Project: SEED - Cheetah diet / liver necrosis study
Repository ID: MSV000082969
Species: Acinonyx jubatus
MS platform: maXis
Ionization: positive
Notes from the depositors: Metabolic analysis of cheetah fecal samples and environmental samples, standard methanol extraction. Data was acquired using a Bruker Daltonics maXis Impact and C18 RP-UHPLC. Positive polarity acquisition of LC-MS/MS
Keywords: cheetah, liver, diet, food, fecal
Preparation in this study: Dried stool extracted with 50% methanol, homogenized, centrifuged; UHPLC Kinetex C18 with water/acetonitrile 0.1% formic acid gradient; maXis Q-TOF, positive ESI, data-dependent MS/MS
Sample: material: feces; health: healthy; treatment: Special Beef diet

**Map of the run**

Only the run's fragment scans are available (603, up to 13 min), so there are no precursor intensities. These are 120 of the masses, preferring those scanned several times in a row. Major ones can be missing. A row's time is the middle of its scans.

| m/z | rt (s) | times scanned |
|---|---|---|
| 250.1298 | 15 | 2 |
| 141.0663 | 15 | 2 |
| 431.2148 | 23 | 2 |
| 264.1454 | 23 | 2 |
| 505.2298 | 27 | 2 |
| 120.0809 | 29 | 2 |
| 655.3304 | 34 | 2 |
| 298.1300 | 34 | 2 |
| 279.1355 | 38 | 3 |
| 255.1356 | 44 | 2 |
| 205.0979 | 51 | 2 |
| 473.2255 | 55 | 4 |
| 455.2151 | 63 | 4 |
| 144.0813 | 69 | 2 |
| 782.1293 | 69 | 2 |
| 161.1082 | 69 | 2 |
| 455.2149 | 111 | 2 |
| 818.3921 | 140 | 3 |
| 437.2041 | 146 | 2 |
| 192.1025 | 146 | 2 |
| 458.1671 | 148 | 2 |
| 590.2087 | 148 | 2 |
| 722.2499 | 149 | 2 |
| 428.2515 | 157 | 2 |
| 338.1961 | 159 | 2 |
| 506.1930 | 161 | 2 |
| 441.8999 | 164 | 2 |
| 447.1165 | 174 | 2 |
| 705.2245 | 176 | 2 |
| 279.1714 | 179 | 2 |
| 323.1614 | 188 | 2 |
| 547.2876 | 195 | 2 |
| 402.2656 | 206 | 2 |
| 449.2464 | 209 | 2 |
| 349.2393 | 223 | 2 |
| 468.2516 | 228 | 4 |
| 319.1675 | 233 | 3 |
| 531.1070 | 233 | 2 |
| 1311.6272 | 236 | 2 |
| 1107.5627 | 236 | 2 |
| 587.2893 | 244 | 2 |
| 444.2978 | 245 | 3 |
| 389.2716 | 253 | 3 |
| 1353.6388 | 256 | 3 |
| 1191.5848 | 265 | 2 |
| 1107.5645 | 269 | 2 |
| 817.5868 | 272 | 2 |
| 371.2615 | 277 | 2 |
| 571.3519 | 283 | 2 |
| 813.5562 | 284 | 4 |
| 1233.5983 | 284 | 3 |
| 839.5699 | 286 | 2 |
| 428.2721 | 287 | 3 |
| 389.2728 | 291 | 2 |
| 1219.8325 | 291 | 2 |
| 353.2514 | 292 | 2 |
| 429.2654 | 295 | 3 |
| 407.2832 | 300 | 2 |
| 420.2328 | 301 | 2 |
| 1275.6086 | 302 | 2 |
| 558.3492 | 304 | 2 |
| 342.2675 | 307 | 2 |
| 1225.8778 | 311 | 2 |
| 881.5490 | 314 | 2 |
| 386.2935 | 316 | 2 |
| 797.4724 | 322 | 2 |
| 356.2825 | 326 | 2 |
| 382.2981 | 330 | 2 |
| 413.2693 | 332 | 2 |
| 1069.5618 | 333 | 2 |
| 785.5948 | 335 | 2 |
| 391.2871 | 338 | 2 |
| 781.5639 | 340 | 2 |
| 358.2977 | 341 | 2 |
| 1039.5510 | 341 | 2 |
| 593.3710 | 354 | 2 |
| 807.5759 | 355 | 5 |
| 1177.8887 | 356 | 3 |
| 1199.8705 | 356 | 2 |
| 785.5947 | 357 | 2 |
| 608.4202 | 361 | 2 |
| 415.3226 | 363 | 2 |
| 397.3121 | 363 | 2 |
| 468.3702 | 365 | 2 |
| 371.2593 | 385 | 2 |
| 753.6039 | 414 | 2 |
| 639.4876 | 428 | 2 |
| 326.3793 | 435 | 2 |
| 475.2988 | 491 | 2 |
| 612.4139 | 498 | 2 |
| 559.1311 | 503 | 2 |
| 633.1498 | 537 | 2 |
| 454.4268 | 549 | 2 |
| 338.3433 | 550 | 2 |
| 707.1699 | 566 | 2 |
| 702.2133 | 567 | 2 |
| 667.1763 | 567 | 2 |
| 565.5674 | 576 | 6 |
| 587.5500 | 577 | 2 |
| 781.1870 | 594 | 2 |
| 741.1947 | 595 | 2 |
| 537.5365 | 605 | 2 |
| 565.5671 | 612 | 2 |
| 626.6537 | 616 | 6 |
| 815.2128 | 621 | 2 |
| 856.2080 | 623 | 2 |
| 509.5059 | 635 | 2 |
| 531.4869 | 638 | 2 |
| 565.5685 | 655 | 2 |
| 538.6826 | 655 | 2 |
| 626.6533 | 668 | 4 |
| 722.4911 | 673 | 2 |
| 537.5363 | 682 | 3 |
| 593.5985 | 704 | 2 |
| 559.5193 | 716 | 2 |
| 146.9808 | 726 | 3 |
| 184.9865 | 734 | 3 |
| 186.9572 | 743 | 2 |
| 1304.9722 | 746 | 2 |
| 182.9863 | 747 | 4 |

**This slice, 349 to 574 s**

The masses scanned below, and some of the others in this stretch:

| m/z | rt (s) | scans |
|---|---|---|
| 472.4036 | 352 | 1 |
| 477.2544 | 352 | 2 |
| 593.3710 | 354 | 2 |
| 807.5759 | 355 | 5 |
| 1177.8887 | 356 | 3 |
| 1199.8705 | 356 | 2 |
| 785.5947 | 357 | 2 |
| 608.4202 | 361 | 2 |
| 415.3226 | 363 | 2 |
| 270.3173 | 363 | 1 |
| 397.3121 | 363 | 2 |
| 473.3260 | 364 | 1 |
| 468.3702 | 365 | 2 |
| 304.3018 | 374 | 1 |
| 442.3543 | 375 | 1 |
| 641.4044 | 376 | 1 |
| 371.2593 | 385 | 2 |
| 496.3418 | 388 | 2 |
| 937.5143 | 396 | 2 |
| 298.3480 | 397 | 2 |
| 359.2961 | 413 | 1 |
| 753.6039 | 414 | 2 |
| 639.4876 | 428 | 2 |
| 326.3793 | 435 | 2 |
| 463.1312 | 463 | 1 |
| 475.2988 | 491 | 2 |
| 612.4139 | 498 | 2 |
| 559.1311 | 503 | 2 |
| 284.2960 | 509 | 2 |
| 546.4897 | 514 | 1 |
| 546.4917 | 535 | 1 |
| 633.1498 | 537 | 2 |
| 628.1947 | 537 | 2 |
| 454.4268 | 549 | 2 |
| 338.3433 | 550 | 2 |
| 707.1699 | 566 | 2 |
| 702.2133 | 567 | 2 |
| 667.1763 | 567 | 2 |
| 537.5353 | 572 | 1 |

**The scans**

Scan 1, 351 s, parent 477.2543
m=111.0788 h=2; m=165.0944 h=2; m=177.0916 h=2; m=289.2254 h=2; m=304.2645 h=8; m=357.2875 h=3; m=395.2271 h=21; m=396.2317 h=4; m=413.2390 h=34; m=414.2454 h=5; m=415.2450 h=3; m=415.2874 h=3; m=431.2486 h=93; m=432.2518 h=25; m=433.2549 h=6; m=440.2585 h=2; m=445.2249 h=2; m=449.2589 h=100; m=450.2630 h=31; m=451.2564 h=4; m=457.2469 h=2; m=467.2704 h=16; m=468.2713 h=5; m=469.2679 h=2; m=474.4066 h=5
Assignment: Mass differences fit CO to 449.2589, CH2O2 to 431.2486, CH2O2 + H2O to 413.2390.

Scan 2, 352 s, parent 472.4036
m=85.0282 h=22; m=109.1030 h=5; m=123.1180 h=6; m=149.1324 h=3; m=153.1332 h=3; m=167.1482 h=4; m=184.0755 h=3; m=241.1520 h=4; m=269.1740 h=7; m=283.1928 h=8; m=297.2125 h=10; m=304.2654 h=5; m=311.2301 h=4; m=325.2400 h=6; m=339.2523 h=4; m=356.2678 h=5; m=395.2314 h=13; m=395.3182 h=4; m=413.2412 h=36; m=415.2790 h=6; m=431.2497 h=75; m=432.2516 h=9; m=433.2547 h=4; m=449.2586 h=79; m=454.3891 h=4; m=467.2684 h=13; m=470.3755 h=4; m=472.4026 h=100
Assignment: Tentative composition C27H54NO5+. This scan alone may not settle the call. Much of the strong signal is not assigned to this ion.

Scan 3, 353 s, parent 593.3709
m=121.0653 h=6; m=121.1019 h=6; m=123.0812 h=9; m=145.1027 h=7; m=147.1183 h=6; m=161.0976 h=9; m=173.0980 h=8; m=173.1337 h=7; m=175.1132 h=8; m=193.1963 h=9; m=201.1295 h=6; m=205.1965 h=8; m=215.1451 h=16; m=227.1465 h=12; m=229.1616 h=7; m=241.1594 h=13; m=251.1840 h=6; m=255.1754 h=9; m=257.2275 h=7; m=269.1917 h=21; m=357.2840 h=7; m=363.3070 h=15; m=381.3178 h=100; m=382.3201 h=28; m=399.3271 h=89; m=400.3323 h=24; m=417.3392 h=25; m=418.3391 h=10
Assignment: C33H53O9+; most likely C33H52O9 as [M+H]+. No structure assigned. (p = 0.75).
Assigned peaks: 121.0653 = C8H9O+; 121.1019 = C9H13+; 123.0812 = C8H11O+; 145.1027 = C11H13+; 147.1183 = C11H15+; 161.0976 = C11H13O+; 173.0980 = C12H13O+; 173.1337 = C13H17+; 175.1132 = C12H15O+; 193.1963 = C14H25+; 201.1295 = C14H17O+; 205.1965 = C15H25+; 215.1451 = C15H19O+; 229.1616 = C16H21O+; 241.1594 = C17H21O+; 255.1754 = C18H23O+; 257.2275 = C19H29+; 269.1917 = C19H25O+; 357.2840 = C24H37O2+; 363.3070 = C27H39+; 381.3178 = C27H41O+; 399.3271 = C27H43O2+; 417.3392 = C27H45O3+

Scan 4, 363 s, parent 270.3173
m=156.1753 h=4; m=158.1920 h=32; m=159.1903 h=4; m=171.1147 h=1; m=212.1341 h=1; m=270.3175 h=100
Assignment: Likely Dimethyldioctylammonium, CCCCCCCC[N+](C)(C)CCCCCCCC (C18H40N, [M]+). (p = 0.83). Class: Organonitrogen compounds.
Assigned peaks: 156.1753 = C10H22N+; 158.1920 = C10H24N+; 270.3175 = precursor
Ranked candidates for C18H40N [M]+: Dimethyldioctylammonium, CCCCCCCC[N+](C)(C)CCCCCCCC 83%; not listed 17%

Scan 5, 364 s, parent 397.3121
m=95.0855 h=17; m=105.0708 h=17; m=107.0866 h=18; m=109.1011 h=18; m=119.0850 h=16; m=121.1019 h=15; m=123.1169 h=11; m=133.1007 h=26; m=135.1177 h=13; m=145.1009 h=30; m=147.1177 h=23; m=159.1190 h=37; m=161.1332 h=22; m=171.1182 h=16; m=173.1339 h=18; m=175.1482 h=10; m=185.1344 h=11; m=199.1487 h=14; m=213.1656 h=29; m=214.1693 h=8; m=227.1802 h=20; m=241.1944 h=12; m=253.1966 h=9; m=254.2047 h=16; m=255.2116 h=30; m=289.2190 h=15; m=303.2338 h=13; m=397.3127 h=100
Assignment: C27H41O2+; most likely C27H44O4 as [M+H-2H2O]+. No structure assigned. (p = 0.78). Class: Steroids and steroid derivatives.
Assigned peaks: 95.0855 = C7H11+; 105.0708 = C8H9+; 107.0866 = C8H11+; 109.1011 = C8H13+; 119.0850 = C9H11+; 121.1019 = C9H13+; 123.1169 = C9H15+; 133.1007 = C10H13+; 135.1177 = C10H15+; 145.1009 = C11H13+; 147.1177 = C11H15+; 159.1190 = C12H15+; 161.1332 = C12H17+; 171.1182 = C13H15+; 173.1339 = C13H17+; 175.1482 = C13H19+; 185.1344 = C14H17+; 199.1487 = C15H19+; 213.1656 = C16H21+; 227.1802 = C17H23+; 253.1966 = C19H25+; 255.2116 = C19H27+; 289.2190 = C19H29O2+; 303.2338 = C20H31O2+; 397.3127 = precursor

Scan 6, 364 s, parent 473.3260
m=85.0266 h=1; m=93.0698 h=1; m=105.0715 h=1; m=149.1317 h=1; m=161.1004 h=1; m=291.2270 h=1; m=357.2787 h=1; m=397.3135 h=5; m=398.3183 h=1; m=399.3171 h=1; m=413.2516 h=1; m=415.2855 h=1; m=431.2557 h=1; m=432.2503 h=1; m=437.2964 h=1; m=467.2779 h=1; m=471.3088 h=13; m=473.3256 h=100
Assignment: Tentative composition C27H46NaO5+. This scan alone may not settle the call.

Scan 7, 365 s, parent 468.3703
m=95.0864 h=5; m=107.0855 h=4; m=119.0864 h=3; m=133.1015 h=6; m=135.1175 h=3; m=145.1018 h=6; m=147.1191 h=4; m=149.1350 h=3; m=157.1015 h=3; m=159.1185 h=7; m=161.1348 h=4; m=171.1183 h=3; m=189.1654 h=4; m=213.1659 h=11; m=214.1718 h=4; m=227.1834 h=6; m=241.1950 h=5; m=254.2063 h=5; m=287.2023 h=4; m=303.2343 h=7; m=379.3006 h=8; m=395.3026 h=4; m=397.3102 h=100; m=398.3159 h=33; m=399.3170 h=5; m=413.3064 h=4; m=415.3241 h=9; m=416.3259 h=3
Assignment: Likely trihydroxycholestanoic acid, CC(CCCC(C)C1CCC2C3C(O)CC4CC(O)CCC4(C)C3CC(O)C12C)C(=O)O (C27H46O5, [M+NH4]+). (p = 0.75). Class: Steroids and steroid derivatives.
Assigned peaks: 95.0864 = C7H11+; 133.1015 = C10H13+; 145.1018 = C11H13+; 147.1191 = C11H15+; 159.1185 = C12H15+; 161.1348 = C12H17+; 189.1654 = C14H21+; 213.1659 = C16H21+; 241.1950 = C18H25+; 379.3006 = C27H39O+; 397.3102 = C27H41O2+; 415.3241 = C27H43O3+
Ranked candidates for C27H46O5 [M+NH4]+: trihydroxycholestanoic acid, CC(CCCC(C)C1CCC2C3C(O)CC4CC(O)CCC4(C)C3CC(O)C12C)C(=O)O 75%; CC(CCCC(C)C1CC(O)C2C3C(O)CC4CC(O)CCC4(C)C3CCC12C)C(=O)O 3%; not listed 22%

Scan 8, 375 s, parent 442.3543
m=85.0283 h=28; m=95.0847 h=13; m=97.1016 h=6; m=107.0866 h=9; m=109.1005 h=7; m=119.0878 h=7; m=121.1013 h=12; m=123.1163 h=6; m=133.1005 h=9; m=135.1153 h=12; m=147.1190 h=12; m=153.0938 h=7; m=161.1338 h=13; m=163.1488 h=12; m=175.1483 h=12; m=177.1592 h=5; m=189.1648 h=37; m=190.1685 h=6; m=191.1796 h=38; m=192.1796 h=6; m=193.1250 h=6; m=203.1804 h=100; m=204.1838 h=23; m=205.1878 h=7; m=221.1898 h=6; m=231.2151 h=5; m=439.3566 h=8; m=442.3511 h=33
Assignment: Tentative composition C25H48NO5+. (p = 0.79).
Assigned peaks: 85.0283 = C4H5O2+; 97.1016 = C7H13+; 107.0866 = C8H11+; 121.1013 = C9H13+; 147.1190 = C11H15+; 161.1338 = C12H17+; 163.1488 = C12H19+; 175.1483 = C13H19+; 189.1648 = C14H21+; 191.1796 = C14H23+; 193.1250 = C12H17O2+; 203.1804 = C15H23+; 221.1898 = C15H25O+; 442.3511 = precursor

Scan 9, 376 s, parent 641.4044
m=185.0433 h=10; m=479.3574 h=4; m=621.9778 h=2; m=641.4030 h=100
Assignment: Tentative composition C36H58NaO8+. (p = 0.72).
Assigned peaks: 185.0433 = C6H10NaO5+; 641.4030 = precursor

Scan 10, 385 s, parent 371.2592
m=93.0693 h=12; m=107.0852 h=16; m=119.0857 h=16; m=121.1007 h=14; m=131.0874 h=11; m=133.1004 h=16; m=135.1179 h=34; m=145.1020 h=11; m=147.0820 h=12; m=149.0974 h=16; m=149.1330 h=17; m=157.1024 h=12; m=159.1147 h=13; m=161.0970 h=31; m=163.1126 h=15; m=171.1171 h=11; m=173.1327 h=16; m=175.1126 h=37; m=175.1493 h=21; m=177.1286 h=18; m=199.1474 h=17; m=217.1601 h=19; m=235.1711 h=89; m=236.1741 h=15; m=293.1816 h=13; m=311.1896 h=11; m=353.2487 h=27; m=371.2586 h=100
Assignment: Likely 3-oxochola-4,6-dien-24-oate, CC(CCC(=O)O)C1CCC2C3C=CC4=CC(=O)CCC4(C)C3CCC12C (C24H34O3, [M+H]+). (p = 0.84). Class: Steroids and steroid derivatives.
Assigned peaks: 93.0693 = C7H9+; 107.0852 = C8H11+; 119.0857 = C9H11+; 121.1007 = C9H13+; 131.0874 = C10H11+; 135.1179 = C10H15+; 145.1020 = C11H13+; 147.0820 = C10H11O+; 149.0974 = C10H13O+; 149.1330 = C11H17+; 157.1024 = C12H13+; 161.0970 = C11H13O+; 163.1126 = C11H15O+; 171.1171 = C13H15+; 173.1327 = C13H17+; 175.1126 = C12H15O+; 175.1493 = C13H19+; 177.1286 = C12H17O+; 217.1601 = C15H21O+; 235.1711 = C15H23O2+; 353.2487 = C24H33O2+; 371.2586 = precursor
Ranked candidates for C24H34O3 [M+H]+: 3-oxochola-4,6-dien-24-oate, CC(CCC(=O)O)C1CCC2C3C=CC4=CC(=O)CCC4(C)C3CCC12C 84%; C=CCC1CC2=CC(=O)CCC2(C)C2CCC3(C)C(CC(=O)O)CCC3C12 3%; not listed 13%

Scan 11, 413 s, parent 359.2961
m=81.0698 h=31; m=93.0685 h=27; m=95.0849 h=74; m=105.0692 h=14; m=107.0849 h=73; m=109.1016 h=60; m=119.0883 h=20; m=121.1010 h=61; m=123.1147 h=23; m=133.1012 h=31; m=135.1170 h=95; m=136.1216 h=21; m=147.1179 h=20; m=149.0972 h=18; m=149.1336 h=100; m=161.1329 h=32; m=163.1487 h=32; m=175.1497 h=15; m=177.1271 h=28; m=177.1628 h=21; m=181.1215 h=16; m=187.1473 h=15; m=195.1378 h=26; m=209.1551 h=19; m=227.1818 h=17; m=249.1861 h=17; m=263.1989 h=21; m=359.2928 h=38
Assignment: Tentatively Lithocholic acid, CC(CCC(=O)O)C1CCC2C3CCC4CC(O)CCC4(C)C3CCC12C (C24H40O3, [M+H-H2O]+). (p = 0.60). Class: Steroids and steroid derivatives.
Assigned peaks: 81.0698 = C6H9+; 95.0849 = C7H11+; 109.1016 = C8H13+; 121.1010 = C9H13+; 133.1012 = C10H13+; 135.1170 = C10H15+; 147.1179 = C11H15+; 149.0972 = C10H13O+; 149.1336 = C11H17+; 161.1329 = C12H17+; 163.1487 = C12H19+; 175.1497 = C13H19+; 177.1271 = C12H17O+; 195.1378 = C12H19O2+; 209.1551 = C13H21O2+; 227.1818 = C17H23+; 249.1861 = C16H25O2+; 359.2928 = precursor
Ranked candidates for C24H40O3 [M+H-H2O]+: Lithocholic acid, CC(CCC(=O)O)C1CCC2C3CCC4CC(O)CCC4(C)C3CCC12C 60%; CC(CCC(=O)O)C1CCC2C3CCC4CCCC(O)C4(C)C3CCC12C 4%; 7alpha-Hydroxy-5beta-cholan-24-oic Acid, CC(CCC(=O)O)C1CCC2C3C(O)CC4CCCCC4(C)C3CCC12C 3%; not listed 33%

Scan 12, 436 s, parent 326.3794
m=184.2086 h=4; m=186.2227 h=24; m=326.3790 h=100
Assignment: [M]+ of C22H48N; a weak lead is Didecyl-dimethylammonium, CCCCCCCCCC[N+](C)(C)CCCCCCCCCC or something close to it. (p = 0.63). Class: Organonitrogen compounds. This scan alone may not settle the call.
Assigned peaks: 184.2086 = C12H26N+; 186.2227 = C12H28N+; 326.3790 = precursor

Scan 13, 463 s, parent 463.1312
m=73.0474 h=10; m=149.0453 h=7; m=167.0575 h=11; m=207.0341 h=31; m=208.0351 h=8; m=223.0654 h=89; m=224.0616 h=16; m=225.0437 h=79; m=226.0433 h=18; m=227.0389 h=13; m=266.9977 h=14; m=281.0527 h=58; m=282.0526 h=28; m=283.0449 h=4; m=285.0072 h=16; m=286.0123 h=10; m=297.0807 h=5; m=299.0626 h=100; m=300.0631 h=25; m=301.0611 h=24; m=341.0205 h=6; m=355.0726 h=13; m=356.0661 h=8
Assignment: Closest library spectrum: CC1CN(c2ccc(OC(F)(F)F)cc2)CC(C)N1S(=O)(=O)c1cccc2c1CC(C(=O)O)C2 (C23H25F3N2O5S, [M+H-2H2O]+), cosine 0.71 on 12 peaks; too weak to name it.

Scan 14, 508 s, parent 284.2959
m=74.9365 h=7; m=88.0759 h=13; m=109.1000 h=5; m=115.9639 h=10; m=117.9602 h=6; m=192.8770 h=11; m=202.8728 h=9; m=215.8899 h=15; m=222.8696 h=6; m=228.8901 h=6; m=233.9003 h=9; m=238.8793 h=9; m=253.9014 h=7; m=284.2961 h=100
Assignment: C18H38NO+; most likely C18H37NO as [M+H]+. No structure assigned.

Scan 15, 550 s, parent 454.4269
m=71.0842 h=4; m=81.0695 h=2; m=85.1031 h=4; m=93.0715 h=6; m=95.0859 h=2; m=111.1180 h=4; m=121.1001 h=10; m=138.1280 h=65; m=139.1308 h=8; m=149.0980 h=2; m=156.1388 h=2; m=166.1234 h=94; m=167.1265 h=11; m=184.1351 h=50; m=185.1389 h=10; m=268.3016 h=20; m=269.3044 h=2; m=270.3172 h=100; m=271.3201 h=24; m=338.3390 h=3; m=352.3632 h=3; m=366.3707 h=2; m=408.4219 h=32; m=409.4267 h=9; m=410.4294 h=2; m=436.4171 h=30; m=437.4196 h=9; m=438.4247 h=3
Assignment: [M+H]+ of C28H55NO3; a weak lead is 10-(octadecylamino)-10-oxodecanoic acid, CCCCCCCCCCCCCCCCCCNC(=O)CCCCCCCCC(=O)O or something close to it. (p = 0.69). Class: Fatty Acyls.
Assigned peaks: 93.0715 = C7H9+; 138.1280 = C9H16N+; 166.1234 = C10H16NO+; 184.1351 = C10H18NO2+; 268.3016 = C18H38N+; 270.3172 = C18H40N+; 408.4219 = C27H54NO+; 436.4171 = C28H54NO2+

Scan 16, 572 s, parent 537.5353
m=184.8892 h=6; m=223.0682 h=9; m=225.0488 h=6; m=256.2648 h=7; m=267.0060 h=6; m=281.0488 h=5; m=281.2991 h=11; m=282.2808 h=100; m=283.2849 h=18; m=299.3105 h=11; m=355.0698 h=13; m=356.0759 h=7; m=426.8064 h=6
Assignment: [M+H]+ of C34H68N2O2; a weak lead is N-[2-(hexadecanoylamino)ethyl]hexadecanamide, CCCCCCCCCCCCCCCC(=O)NCCNC(=O)CCCCCCCCCCCCCCC or something close to it. (p = 0.59). Class: Fatty Acyls. This scan alone may not settle the call.
Assigned peaks: 256.2648 = C16H34NO+; 281.2991 = C18H37N2+; 282.2808 = C18H36NO+

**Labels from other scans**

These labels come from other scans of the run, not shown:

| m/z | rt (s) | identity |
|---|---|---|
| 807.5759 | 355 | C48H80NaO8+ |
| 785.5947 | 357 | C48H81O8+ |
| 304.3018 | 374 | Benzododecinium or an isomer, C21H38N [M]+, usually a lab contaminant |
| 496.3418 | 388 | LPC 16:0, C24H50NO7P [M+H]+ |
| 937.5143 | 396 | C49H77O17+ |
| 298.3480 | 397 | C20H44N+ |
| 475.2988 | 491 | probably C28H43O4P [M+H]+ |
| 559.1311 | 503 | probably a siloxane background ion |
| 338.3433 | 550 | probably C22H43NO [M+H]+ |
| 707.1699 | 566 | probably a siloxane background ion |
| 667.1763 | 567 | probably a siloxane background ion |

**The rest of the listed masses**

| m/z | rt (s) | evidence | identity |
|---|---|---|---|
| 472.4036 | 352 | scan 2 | tentatively C27H54NO5+ (the spectrum may be mixed) |
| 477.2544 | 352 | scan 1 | unlabelled |
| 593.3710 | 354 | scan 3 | probably C33H52O9 [M+H]+ |
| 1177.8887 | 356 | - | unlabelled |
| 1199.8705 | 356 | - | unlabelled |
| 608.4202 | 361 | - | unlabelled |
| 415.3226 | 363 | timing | probably [M+H-2H2O]+ of the molecule that gives 468.3702 (likely trihydroxycholestanoic acid) |
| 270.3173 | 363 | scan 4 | likely Dimethyldioctylammonium, C18H40N [M]+, usually a lab contaminant |
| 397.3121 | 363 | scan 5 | probably C27H44O4 [M+H-2H2O]+ |
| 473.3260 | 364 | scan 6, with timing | probably [M+Na]+ of the molecule that gives 468.3702 (likely trihydroxycholestanoic acid) |
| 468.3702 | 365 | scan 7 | likely trihydroxycholestanoic acid, C27H46O5 [M+NH4]+ |
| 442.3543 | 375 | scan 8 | tentatively C25H48NO5+ |
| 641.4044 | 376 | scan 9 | tentatively C36H58NaO8+ |
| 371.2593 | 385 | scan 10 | likely 3-oxochola-4,6-dien-24-oate, C24H34O3 [M+H]+ |
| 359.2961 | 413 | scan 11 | tentatively Lithocholic acid, C24H40O3 [M+H-H2O]+ |
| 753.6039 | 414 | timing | probably [2M+H]+ of the molecule that gives 359.2961 (tentatively Lithocholic acid) |
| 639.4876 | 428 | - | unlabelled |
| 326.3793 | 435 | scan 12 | tentatively Didecyl-dimethylammonium or an isomer, C22H48N [M]+, usually a lab contaminant |
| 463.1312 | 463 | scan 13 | unlabelled |
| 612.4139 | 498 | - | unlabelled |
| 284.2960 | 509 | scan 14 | probably C18H37NO [M+H]+ |
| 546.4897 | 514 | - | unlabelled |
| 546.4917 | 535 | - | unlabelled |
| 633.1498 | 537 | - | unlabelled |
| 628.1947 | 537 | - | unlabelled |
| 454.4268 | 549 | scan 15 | tentatively 10-(octadecylamino)-10-oxodecanoic acid or an isomer, C28H55NO3 [M+H]+, usually a lab contaminant |
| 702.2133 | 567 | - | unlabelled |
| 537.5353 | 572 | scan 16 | tentatively N-[2-(hexadecanoylamino)ethyl]hexadecanamide or an isomer, C34H68N2O2 [M+H]+, usually a lab contaminant |

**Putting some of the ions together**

- At 365 s, 3 masses probably come from one molecule, likely trihydroxycholestanoic acid (C27H46O5): 468.3702 [M+NH4]+, 473.3260 [M+Na]+ and 415.3226 [M+H-2H2O]+.
- At 413 s, 2 masses probably come from one molecule, tentatively Lithocholic acid (C24H40O3): 359.2961 [M+H-H2O]+ and 753.6039 [2M+H]+.